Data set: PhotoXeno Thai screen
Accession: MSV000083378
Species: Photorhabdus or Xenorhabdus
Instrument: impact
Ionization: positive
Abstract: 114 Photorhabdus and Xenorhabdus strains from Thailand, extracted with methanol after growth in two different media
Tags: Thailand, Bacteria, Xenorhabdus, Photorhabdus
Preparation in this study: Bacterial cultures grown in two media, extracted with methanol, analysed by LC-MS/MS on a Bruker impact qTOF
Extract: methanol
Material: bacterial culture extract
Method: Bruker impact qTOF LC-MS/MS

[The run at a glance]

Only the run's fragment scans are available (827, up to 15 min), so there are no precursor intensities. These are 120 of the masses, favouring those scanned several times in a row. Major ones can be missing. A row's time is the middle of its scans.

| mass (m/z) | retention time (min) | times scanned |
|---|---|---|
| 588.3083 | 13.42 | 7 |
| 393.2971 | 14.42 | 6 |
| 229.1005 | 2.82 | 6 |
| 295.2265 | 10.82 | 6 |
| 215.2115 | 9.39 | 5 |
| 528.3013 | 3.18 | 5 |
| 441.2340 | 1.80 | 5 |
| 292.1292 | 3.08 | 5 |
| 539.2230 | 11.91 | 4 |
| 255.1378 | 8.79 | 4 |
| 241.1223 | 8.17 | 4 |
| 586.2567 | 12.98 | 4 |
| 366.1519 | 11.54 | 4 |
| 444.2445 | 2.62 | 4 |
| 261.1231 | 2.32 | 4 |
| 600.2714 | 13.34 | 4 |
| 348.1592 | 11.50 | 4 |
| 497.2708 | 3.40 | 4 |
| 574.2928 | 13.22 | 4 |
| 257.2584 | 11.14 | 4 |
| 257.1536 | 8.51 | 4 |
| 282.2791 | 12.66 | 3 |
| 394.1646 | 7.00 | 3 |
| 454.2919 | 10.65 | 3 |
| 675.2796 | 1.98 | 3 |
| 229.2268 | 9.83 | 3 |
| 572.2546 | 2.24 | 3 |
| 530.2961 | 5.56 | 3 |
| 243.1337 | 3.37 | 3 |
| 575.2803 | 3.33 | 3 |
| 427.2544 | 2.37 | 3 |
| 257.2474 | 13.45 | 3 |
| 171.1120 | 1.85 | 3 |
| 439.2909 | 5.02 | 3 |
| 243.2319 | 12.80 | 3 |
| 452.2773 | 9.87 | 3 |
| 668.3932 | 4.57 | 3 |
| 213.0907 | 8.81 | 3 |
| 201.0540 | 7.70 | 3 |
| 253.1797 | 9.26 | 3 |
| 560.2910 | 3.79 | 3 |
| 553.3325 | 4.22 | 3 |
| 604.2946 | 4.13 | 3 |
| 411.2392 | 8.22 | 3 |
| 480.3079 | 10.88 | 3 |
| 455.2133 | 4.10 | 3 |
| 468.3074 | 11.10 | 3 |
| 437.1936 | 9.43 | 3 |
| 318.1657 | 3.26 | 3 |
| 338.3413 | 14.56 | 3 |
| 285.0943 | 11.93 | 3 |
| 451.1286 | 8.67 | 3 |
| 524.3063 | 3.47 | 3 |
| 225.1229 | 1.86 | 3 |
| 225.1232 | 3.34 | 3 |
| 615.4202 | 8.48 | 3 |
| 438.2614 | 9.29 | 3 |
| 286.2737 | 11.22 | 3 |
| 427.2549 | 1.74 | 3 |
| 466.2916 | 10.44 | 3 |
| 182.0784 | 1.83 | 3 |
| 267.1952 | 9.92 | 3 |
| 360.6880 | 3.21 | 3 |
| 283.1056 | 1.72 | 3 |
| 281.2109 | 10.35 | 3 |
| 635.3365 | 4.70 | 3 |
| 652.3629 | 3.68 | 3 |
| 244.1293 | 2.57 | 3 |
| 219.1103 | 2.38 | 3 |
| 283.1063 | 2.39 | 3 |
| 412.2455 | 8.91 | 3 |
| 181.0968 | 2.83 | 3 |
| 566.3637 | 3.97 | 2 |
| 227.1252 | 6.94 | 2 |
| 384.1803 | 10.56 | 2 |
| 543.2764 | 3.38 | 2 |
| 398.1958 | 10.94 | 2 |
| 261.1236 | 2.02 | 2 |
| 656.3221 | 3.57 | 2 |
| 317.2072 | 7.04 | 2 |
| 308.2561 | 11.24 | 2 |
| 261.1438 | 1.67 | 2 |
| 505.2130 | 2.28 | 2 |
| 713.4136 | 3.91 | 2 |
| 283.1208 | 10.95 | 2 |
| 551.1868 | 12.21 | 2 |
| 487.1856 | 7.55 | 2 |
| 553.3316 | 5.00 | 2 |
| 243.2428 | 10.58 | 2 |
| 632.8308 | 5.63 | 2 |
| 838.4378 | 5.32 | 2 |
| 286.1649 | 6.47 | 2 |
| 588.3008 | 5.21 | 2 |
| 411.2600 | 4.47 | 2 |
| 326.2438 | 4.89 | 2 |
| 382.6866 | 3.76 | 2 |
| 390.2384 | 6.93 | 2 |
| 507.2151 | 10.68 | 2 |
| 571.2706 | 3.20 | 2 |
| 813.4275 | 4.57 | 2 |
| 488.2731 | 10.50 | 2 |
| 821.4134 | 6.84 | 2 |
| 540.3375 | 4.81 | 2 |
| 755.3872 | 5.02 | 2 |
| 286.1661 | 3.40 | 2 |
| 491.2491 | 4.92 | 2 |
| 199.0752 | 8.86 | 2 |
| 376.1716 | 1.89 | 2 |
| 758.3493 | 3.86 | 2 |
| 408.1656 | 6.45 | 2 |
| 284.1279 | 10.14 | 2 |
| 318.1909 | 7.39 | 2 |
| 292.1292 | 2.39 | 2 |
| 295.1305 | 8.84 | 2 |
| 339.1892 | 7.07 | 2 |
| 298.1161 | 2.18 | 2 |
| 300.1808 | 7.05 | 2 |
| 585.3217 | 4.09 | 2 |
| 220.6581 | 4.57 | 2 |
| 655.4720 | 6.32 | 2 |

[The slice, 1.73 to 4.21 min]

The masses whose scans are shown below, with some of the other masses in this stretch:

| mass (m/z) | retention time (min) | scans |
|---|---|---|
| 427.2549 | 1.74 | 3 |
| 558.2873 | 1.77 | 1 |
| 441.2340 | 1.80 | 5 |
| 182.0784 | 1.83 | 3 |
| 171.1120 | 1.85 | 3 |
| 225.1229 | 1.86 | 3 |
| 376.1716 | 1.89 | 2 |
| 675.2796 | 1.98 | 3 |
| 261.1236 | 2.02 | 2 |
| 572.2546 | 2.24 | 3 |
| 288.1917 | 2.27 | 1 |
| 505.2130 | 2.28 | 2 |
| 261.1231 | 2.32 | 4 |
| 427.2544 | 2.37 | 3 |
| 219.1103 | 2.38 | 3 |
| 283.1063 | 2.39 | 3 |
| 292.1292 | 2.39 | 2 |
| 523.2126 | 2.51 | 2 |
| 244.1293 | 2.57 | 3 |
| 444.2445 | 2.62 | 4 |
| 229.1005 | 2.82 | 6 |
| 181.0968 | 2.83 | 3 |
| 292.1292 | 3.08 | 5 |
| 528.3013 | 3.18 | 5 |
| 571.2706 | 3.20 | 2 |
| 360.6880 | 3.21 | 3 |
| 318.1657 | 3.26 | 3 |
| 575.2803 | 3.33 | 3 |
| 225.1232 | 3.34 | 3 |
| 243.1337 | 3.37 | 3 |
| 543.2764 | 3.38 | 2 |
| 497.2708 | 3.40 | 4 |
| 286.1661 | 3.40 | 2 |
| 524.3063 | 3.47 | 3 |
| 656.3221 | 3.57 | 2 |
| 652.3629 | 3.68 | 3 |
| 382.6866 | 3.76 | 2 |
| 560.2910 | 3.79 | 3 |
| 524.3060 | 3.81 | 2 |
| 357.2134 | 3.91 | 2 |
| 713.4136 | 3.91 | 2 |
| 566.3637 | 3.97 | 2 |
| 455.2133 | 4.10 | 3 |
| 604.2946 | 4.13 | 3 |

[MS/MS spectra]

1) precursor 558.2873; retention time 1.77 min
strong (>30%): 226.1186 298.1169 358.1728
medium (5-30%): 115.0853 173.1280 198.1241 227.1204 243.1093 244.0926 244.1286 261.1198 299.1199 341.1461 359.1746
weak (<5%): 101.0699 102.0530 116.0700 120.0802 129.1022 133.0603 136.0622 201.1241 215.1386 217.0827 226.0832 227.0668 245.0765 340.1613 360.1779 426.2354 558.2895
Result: Ion C23H40N7O9+, likely [M+H]+ of C23H39N7O9; structure open.
Peaks: 115.0853 = C5H11N2O+; 173.1280 = C8H17N2O2+; 226.1186 = C10H16N3O3+; 298.1169 = C16H16N3O3+; 341.1461 = C14H21N4O6+; 358.1728 = C14H24N5O6+; 558.2895 = C23H40N7O9+ precursor

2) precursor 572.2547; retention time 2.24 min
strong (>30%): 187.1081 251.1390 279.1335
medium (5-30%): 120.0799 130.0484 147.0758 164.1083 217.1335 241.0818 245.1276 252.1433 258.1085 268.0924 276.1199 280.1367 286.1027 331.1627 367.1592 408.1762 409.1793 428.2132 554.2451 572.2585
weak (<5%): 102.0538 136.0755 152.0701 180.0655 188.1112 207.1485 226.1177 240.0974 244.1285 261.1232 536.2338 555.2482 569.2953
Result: Precursor loses H2O to 554.2451. Tentative formulas, best first: C29H38N3O9+, score 0.17; C33H38N3O4S+, score 0.17.

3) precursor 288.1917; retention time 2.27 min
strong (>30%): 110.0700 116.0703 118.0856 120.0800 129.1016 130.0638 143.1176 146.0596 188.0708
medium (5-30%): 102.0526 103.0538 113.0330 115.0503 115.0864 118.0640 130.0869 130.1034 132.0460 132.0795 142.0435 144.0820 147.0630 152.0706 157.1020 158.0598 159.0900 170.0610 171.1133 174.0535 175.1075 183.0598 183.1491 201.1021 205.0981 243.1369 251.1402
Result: Fragments with one fitting formula: 118.0856 C5H12NO2+, 116.0703 C5H10NO2+, 115.0864 C5H11N2O+, 102.0526 C4H8NO2+. Tentative formulas, best first: C18H26NO2+, score 0.16.

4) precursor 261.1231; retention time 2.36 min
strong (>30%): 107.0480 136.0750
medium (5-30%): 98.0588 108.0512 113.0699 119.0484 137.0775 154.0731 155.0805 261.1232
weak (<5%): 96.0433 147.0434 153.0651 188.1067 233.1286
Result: Putatively cyclo(tyrosyl-prolyl) (C14H16N2O3, [M+H]+): O=C1C(Cc2ccc(O)cc2)N=C(O)C2CCCN12.
Peaks: 98.0588 = C5H8NO+; 107.0480 = C7H7O+ hydroxybenzyl; 113.0699 = C5H9N2O+; 119.0484 = C8H7O+; 136.0750 = C8H10NO+ tyrosine immonium; 147.0434 = C9H7O2+; 153.0651 = C7H9N2O2+ (*C1N=C(O)C2CCCN2C1=O); 155.0805 = C7H11N2O2+ (*C1N=C(O)C2CCCN2C1=O); 188.1067 = C12H14NO+; 233.1286 = C13H17N2O2+; 261.1232 = C14H17N2O3+ precursor

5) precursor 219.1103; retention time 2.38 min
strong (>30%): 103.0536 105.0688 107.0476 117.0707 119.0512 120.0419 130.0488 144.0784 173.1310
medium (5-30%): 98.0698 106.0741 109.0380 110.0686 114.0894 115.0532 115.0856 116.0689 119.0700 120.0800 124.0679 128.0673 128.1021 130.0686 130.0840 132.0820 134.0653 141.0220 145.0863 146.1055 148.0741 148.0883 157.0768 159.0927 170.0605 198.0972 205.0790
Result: Tentative composition C12H15N2O2+.
Peaks: 103.0536 = C8H7+; 105.0688 = C8H9+; 107.0476 = C7H7O+; 109.0380 = C5H5N2O+; 114.0894 = C6H12NO+; 115.0532 = C9H7+; 115.0856 = C5H11N2O+; 116.0689 = C5H10NO2+; 117.0707 = C9H9+; 120.0419 = C7H6NO+; 130.0840 = C6H12NO2+; 144.0784 = C10H10N+; 148.0741 = C9H10NO+; 157.0768 = C10H9N2+; 170.0605 = C11H8NO+

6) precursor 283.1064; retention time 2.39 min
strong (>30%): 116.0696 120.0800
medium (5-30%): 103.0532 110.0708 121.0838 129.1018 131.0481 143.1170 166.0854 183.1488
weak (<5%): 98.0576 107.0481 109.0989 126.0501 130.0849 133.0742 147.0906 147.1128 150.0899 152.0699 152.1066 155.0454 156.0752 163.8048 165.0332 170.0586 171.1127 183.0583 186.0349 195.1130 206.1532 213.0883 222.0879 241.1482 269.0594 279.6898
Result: Comes out with scan 4, and the two masses fit one molecule, C14H16N2O3, as [M+H]+ there and [M+Na]+ here. [M+Na]+ of C14H16N2O3; probably cyclo(tyrosyl-prolyl), O=C1NC(Cc2ccc(O)cc2)C(=O)N2CCCC12 or a near isomer. Another ion of the same compound would help confirm this.
Peaks: 103.0532 = C8H7+; 107.0481 = C7H7O+; 116.0696 = C5H10NO2+; 126.0501 = C4H9NNaO2+; 129.1018 = C6H13N2O+; 131.0481 = C9H7O+; 166.0854 = C9H12NO2+

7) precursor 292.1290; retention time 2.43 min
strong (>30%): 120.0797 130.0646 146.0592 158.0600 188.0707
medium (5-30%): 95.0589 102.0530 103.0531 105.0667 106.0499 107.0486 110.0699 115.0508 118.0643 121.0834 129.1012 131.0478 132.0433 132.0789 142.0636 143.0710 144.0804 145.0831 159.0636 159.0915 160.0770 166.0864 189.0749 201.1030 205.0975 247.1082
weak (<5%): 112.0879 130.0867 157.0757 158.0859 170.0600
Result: Ion C14H18N3O4+, likely [M+H]+ of C14H17N3O4; structure open.
Peaks: 95.0589 = C5H7N2+; 102.0530 = C4H8NO2+; 103.0531 = C8H7+; 105.0667 = C3H9N2O2+; 106.0499 = C3H8NO3+; 107.0486 = C7H7O+; 110.0699 = C5H8N3+; 115.0508 = C4H7N2O2+; 118.0643 = C8H8N+; 129.1012 = C6H13N2O+; 130.0646 = C9H8N+; 130.0867 = C6H12NO2+; 131.0478 = C9H7O+; 132.0433 = C8H6NO+; 132.0789 = C9H10N+; 142.0636 = C10H8N+; 143.0710 = C7H11O3+; 144.0804 = C10H10N+; 146.0592 = C9H8NO+; 157.0757 = C10H9N2+; 158.0600 = C10H8NO+; 159.0915 = C10H11N2+; 166.0864 = C9H12NO2+; 170.0600 = C11H8NO+; 188.0707 = C11H10NO2+; 201.1030 = C12H13N2O+; 205.0975 = C11H13N2O2+; 247.1082 = C13H15N2O3+
Possible structures for C14H17N3O4 [M+H]+ (probability): NC(CO)C(=O)NC(Cc1c[nH]c2ccccc12)C(=O)O: 10%; something else: 90%

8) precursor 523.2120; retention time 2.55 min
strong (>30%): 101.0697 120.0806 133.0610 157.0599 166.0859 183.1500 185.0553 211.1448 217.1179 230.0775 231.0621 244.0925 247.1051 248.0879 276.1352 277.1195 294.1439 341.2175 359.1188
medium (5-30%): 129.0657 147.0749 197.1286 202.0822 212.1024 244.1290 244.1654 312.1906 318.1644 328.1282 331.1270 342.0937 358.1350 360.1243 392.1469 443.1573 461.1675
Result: Ion C22H31N6O9+, likely [M+H]+ of C22H30N6O9; structure open. Class: Polypeptides.
Peaks: 101.0697 = C4H9N2O+; 129.0657 = C5H9N2O2+; 133.0610 = C4H9N2O3+; 147.0749 = C5H11N2O3+; 157.0599 = C6H9N2O3+; 166.0859 = C9H12NO2+; 183.1500 = C10H19N2O+; 197.1286 = C10H17N2O2+; 202.0822 = C7H12N3O4+; 212.1024 = C9H14N3O3+; 328.1282 = C17H18N3O4+; 331.1270 = C17H19N2O5+; 443.1573 = C21H23N4O7+; 461.1675 = C21H25N4O8+

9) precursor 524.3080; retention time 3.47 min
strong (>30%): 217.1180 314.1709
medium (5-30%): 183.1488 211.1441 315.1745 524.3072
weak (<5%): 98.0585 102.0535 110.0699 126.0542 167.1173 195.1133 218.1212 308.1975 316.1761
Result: Ion C25H42N5O7+, likely [M+H]+ of C25H41N5O7; structure open. Class: Polypeptides.
Peaks: 126.0542 = C6H8NO2+; 183.1488 = C10H19N2O+; 195.1133 = C10H15N2O2+; 211.1441 = C11H19N2O2+; 217.1180 = C9H17N2O4+; 524.3072 = C25H42N5O7+ precursor
Possible structures for C25H41N5O7 [M+H]+ (probability): CCC(C)C(NC(=O)C1CCCN1)C(=O)N1CCCC1C(=O)N1CCCC1C(=O)NC(C(=O)O)C(C)O (in silico): 16%; CC(C)CC(NC(=O)C1CCCN1)C(=O)N1CCCC1C(=O)N1CCCC1C(=O)NC(C(=O)O)C(C)O (in silico): 8%; something else: 76%

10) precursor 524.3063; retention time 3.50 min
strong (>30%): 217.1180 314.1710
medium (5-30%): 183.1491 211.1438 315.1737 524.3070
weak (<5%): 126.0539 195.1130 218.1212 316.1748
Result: Ion C25H42N5O7+, likely [M+H]+ of C25H41N5O7; structure open. Class: Polypeptides.
Peaks: 183.1491 = C10H19N2O+; 211.1438 = C11H19N2O2+; 217.1180 = C9H17N2O4+; 524.3070 = C25H42N5O7+ precursor
Possible structures for C25H41N5O7 [M+H]+ (probability): CCC(C)C(NC(=O)C1CCCN1)C(=O)N1CCCC1C(=O)N1CCCC1C(=O)NC(C(=O)O)C(C)O (in silico): 16%; CC(C)CC(NC(=O)C1CCCN1)C(=O)N1CCCC1C(=O)N1CCCC1C(=O)NC(C(=O)O)C(C)O (in silico): 8%; something else: 76%

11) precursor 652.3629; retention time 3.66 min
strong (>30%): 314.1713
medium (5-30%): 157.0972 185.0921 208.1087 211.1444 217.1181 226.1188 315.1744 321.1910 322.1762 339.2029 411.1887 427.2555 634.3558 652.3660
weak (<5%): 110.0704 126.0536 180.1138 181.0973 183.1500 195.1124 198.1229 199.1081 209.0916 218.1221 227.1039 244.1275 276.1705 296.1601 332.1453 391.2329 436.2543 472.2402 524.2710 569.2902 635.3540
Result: Ion C30H50N7O9+, likely [M+H]+ of C30H49N7O9; structure open.
Peaks: 157.0972 = C7H13N2O2+; 181.0973 = C9H13N2O2+; 185.0921 = C8H13N2O3+; 199.1081 = C9H15N2O3+; 209.0916 = C10H13N2O3+; 411.1887 = C18H27N4O7+; 634.3558 = C30H48N7O8+; 652.3660 = C30H50N7O9+ precursor

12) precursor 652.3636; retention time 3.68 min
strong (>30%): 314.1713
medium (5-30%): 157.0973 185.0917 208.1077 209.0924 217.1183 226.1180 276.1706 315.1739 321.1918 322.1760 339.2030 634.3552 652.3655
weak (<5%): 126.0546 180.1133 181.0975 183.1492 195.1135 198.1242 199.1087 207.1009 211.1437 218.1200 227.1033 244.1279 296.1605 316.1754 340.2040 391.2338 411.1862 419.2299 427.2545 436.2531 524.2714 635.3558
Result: Ion C30H50N7O9+, likely [M+H]+ of C30H49N7O9; structure open.
Peaks: 157.0973 = C7H13N2O2+; 180.1133 = C9H14N3O+; 181.0975 = C9H13N2O2+; 185.0917 = C8H13N2O3+; 208.1077 = C10H14N3O2+; 211.1437 = C11H19N2O2+; 226.1180 = C10H16N3O3+; 634.3552 = C30H48N7O8+; 652.3655 = C30H50N7O9+ precursor
Possible structures for C30H49N7O9 [M+H]+ (probability): CC(C)CC(NC(=O)C1CCCN1C(=O)C(N)CCC(N)=O)C(=O)N1CCCC1C(=O)N1CCCC1C(=O)NC(C(=O)O)C(C)O (in silico): 16%; something else: 84%

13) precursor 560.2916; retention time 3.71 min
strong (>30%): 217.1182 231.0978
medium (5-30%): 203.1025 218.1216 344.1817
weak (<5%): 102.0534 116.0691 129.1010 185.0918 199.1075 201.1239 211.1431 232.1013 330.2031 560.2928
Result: Ion C24H42N5O10+, likely [M+H]+ of C24H41N5O10; structure open. Class: Polypeptides.
Peaks: 199.1075 = C9H15N2O3+; 203.1025 = C8H15N2O4+; 217.1182 = C9H17N2O4+; 344.1817 = C15H26N3O6+; 560.2928 = C24H42N5O10+ precursor
Possible structures for C24H41N5O10 [M+H]+ (probability): CCC(C)C(NC(=O)C(CCC(=O)O)NC(=O)C(N)C(C)O)C(=O)N1CCCC1C(=O)NC(C(=O)O)C(C)O (in silico): 12%; CC(C)CC(NC(=O)C(CCC(=O)O)NC(=O)C(N)C(C)O)C(=O)N1CCCC1C(=O)NC(C(=O)O)C(C)O (in silico): 7%; something else: 81%

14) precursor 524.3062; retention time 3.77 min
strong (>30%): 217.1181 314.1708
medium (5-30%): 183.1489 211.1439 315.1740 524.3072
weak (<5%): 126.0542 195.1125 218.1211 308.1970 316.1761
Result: Ion C25H42N5O7+, likely [M+H]+ of C25H41N5O7; structure open.
Peaks: 183.1489 = C10H19N2O+; 211.1439 = C11H19N2O2+; 217.1181 = C9H17N2O4+; 524.3072 = C25H42N5O7+ precursor
Possible structures for C25H41N5O7 [M+H]+ (probability): CCC(C)C(NC(=O)C1CCCN1)C(=O)N1CCCC1C(=O)N1CCCC1C(=O)NC(C(=O)O)C(C)O (in silico): 16%; CC(C)CC(NC(=O)C1CCCN1)C(=O)N1CCCC1C(=O)N1CCCC1C(=O)NC(C(=O)O)C(C)O (in silico): 8%; something else: 76%

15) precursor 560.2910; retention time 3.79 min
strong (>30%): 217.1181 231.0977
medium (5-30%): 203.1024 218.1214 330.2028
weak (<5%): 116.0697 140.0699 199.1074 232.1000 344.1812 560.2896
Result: Ion C24H42N5O10+, likely [M+H]+ of C24H41N5O10; structure open. Class: Polypeptides.
Peaks: 203.1024 = C8H15N2O4+; 217.1181 = C9H17N2O4+; 344.1812 = C15H26N3O6+
Possible structures for C24H41N5O10 [M+H]+ (probability): CCC(C)C(NC(=O)C(CCC(=O)O)NC(=O)C(N)C(C)O)C(=O)N1CCCC1C(=O)NC(C(=O)O)C(C)O (in silico): 12%; CC(C)CC(NC(=O)C(CCC(=O)O)NC(=O)C(N)C(C)O)C(=O)N1CCCC1C(=O)NC(C(=O)O)C(C)O (in silico): 7%; something else: 81%

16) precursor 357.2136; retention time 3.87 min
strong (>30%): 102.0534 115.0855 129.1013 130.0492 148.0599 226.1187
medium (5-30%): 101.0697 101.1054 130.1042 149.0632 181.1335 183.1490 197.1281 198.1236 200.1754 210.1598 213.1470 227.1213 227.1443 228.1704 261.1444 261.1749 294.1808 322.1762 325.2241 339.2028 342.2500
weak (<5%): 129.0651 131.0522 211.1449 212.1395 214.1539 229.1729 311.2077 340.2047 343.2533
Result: Ion C16H29N4O5+, likely [M+H]+ of C16H28N4O5; structure open.
Peaks: 101.0697 = C4H9N2O+; 101.1054 = C5H13N2+; 102.0534 = C4H8NO2+; 115.0855 = C5H11N2O+; 129.1013 = C6H13N2O+; 130.0492 = C5H8NO3+; 148.0599 = C5H10NO4+; 181.1335 = C10H17N2O+; 183.1490 = C10H19N2O+; 197.1281 = C10H17N2O2+; 198.1236 = C9H16N3O2+; 200.1754 = C10H22N3O+; 210.1598 = C11H20N3O+; 213.1470 = C12H21O3+; 228.1704 = C11H22N3O2+; 261.1444 = C11H21N2O5+; 294.1808 = C15H24N3O3+; 322.1762 = C16H24N3O4+; 339.2028 = C16H27N4O4+
Possible structures for C16H28N4O5 [M+H]+ (probability): Pro-Gln-Ile, CCC(C)C(NC(=O)C(CCC(N)=O)NC(=O)C1CCCN1)C(=O)O: 17%; something else: 83%

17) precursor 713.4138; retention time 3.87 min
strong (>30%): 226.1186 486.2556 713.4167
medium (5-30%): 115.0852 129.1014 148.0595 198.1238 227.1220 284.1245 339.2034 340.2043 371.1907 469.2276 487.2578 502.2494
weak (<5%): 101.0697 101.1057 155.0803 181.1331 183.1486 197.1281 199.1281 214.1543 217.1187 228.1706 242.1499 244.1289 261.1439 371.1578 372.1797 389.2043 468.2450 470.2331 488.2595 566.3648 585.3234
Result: Ion C32H57N8O10+, likely [M+H]+ of C32H56N8O10; structure open.
Peaks: 115.0852 = C5H11N2O+; 129.1014 = C6H13N2O+; 486.2556 = C21H36N5O8+; 502.2494 = C21H36N5O9+; 713.4167 = C32H57N8O10+ precursor
Possible structures for C32H56N8O10 [M+H]+ (probability): CC(C)CC(NC(=O)C(CCC(N)=O)NC(=O)C1CCCN1C(=O)C(NC(=O)C(N)CCCCN)C(C)C)C(=O)NC(CCC(=O)O)C(=O)O (in silico): 8%; CCC(C)C(NC(=O)C(CCC(N)=O)NC(=O)C1CCCN1C(=O)C(NC(=O)C(N)CCCCN)C(C)C)C(=O)NC(CCC(=O)O)C(=O)O (in silico): 3%; something else: 89%

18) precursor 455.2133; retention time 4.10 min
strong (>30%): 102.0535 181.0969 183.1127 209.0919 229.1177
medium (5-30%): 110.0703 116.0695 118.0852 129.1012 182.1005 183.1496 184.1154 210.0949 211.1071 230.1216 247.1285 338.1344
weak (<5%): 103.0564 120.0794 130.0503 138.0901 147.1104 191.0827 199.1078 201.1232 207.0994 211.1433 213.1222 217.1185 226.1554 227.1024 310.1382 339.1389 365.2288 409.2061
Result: The ion is C20H31N4O8+.
Peaks: 102.0535 = C4H8NO2+; 110.0703 = C5H8N3+; 116.0695 = C5H10NO2+; 118.0852 = C5H12NO2+; 129.1012 = C6H13N2O+; 181.0969 = C9H13N2O2+; 183.1127 = C9H15N2O2+; 183.1496 = C10H19N2O+; 209.0919 = C10H13N2O3+; 211.1071 = C10H15N2O3+; 229.1177 = C10H17N2O4+; 338.1344 = C15H20N3O6+

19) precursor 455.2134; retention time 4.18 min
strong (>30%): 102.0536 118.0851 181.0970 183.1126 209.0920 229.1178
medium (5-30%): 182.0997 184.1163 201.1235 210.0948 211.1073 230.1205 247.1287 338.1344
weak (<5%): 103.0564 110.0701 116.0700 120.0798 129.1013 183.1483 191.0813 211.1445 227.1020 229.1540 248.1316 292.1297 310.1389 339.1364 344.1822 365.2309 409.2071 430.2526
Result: The ion is C20H31N4O8+.
Peaks: 102.0536 = C4H8NO2+; 118.0851 = C5H12NO2+; 129.1013 = C6H13N2O+; 181.0970 = C9H13N2O2+; 183.1126 = C9H15N2O2+; 201.1235 = C9H17N2O3+; 209.0920 = C10H13N2O3+; 211.1073 = C10H15N2O3+; 229.1178 = C10H17N2O4+; 338.1344 = C15H20N3O6+

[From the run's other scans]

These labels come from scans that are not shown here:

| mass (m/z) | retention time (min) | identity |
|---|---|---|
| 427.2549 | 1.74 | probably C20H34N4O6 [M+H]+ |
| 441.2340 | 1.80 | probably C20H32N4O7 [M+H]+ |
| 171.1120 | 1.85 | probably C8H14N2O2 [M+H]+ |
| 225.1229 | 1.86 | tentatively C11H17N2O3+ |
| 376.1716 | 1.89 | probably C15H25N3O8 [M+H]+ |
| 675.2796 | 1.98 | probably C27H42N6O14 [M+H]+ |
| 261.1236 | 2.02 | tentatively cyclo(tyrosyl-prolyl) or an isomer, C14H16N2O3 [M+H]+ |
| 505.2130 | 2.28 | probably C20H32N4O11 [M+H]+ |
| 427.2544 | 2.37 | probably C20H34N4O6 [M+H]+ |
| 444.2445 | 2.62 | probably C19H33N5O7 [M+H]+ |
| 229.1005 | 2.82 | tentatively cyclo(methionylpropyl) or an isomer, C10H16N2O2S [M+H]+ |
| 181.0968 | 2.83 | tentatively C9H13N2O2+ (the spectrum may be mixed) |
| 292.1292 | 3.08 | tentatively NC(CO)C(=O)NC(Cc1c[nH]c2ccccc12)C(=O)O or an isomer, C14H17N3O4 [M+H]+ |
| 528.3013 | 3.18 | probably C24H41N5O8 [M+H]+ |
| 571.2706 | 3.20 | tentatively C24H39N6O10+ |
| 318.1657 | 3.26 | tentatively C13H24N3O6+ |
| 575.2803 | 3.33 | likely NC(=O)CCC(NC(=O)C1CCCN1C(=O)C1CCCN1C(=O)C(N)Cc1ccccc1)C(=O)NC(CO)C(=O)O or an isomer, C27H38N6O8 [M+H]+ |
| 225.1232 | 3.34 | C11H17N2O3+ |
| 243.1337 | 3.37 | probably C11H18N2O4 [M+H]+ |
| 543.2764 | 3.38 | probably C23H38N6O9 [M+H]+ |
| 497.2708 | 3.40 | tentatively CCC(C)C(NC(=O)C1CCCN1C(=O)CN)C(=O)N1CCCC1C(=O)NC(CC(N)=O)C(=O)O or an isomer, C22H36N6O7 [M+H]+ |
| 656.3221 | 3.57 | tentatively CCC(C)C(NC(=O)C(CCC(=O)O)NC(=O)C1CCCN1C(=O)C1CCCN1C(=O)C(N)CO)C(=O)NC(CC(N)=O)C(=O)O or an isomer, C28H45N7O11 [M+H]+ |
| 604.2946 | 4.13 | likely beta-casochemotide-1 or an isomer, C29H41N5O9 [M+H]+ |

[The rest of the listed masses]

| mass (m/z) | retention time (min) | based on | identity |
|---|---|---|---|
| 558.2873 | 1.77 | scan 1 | probably C23H39N7O9 [M+H]+ |
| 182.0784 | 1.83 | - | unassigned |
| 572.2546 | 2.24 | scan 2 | unassigned |
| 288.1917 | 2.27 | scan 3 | unassigned |
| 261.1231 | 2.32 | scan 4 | putatively cyclo(tyrosyl-prolyl), C14H16N2O3 [M+H]+ |
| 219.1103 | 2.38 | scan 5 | tentatively C12H15N2O2+ |
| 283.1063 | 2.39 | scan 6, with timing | probably [M+Na]+ of the molecule that gives 261.1231 (putatively cyclo(tyrosyl-prolyl)) |
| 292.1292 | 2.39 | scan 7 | probably C14H17N3O4 [M+H]+ |
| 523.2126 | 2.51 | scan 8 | probably C22H30N6O9 [M+H]+ |
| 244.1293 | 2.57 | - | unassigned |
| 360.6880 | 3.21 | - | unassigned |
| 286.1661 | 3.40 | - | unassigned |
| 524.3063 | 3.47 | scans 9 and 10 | probably C25H41N5O7 [M+H]+ |
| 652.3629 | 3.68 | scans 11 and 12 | probably C30H49N7O9 [M+H]+ |
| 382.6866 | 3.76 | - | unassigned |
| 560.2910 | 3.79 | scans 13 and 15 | probably C24H41N5O10 [M+H]+ |
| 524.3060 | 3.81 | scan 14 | probably C25H41N5O7 [M+H]+ |
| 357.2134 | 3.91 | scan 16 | probably C16H28N4O5 [M+H]+ |
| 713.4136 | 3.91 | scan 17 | probably C32H56N8O10 [M+H]+ |
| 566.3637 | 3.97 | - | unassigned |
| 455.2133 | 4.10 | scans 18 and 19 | C20H31N4O8+ |

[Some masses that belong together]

- At 2.32 min, 2 masses probably come from one molecule, putatively cyclo(tyrosyl-prolyl) (C14H16N2O3): 261.1231 [M+H]+ and 283.1063 [M+Na]+.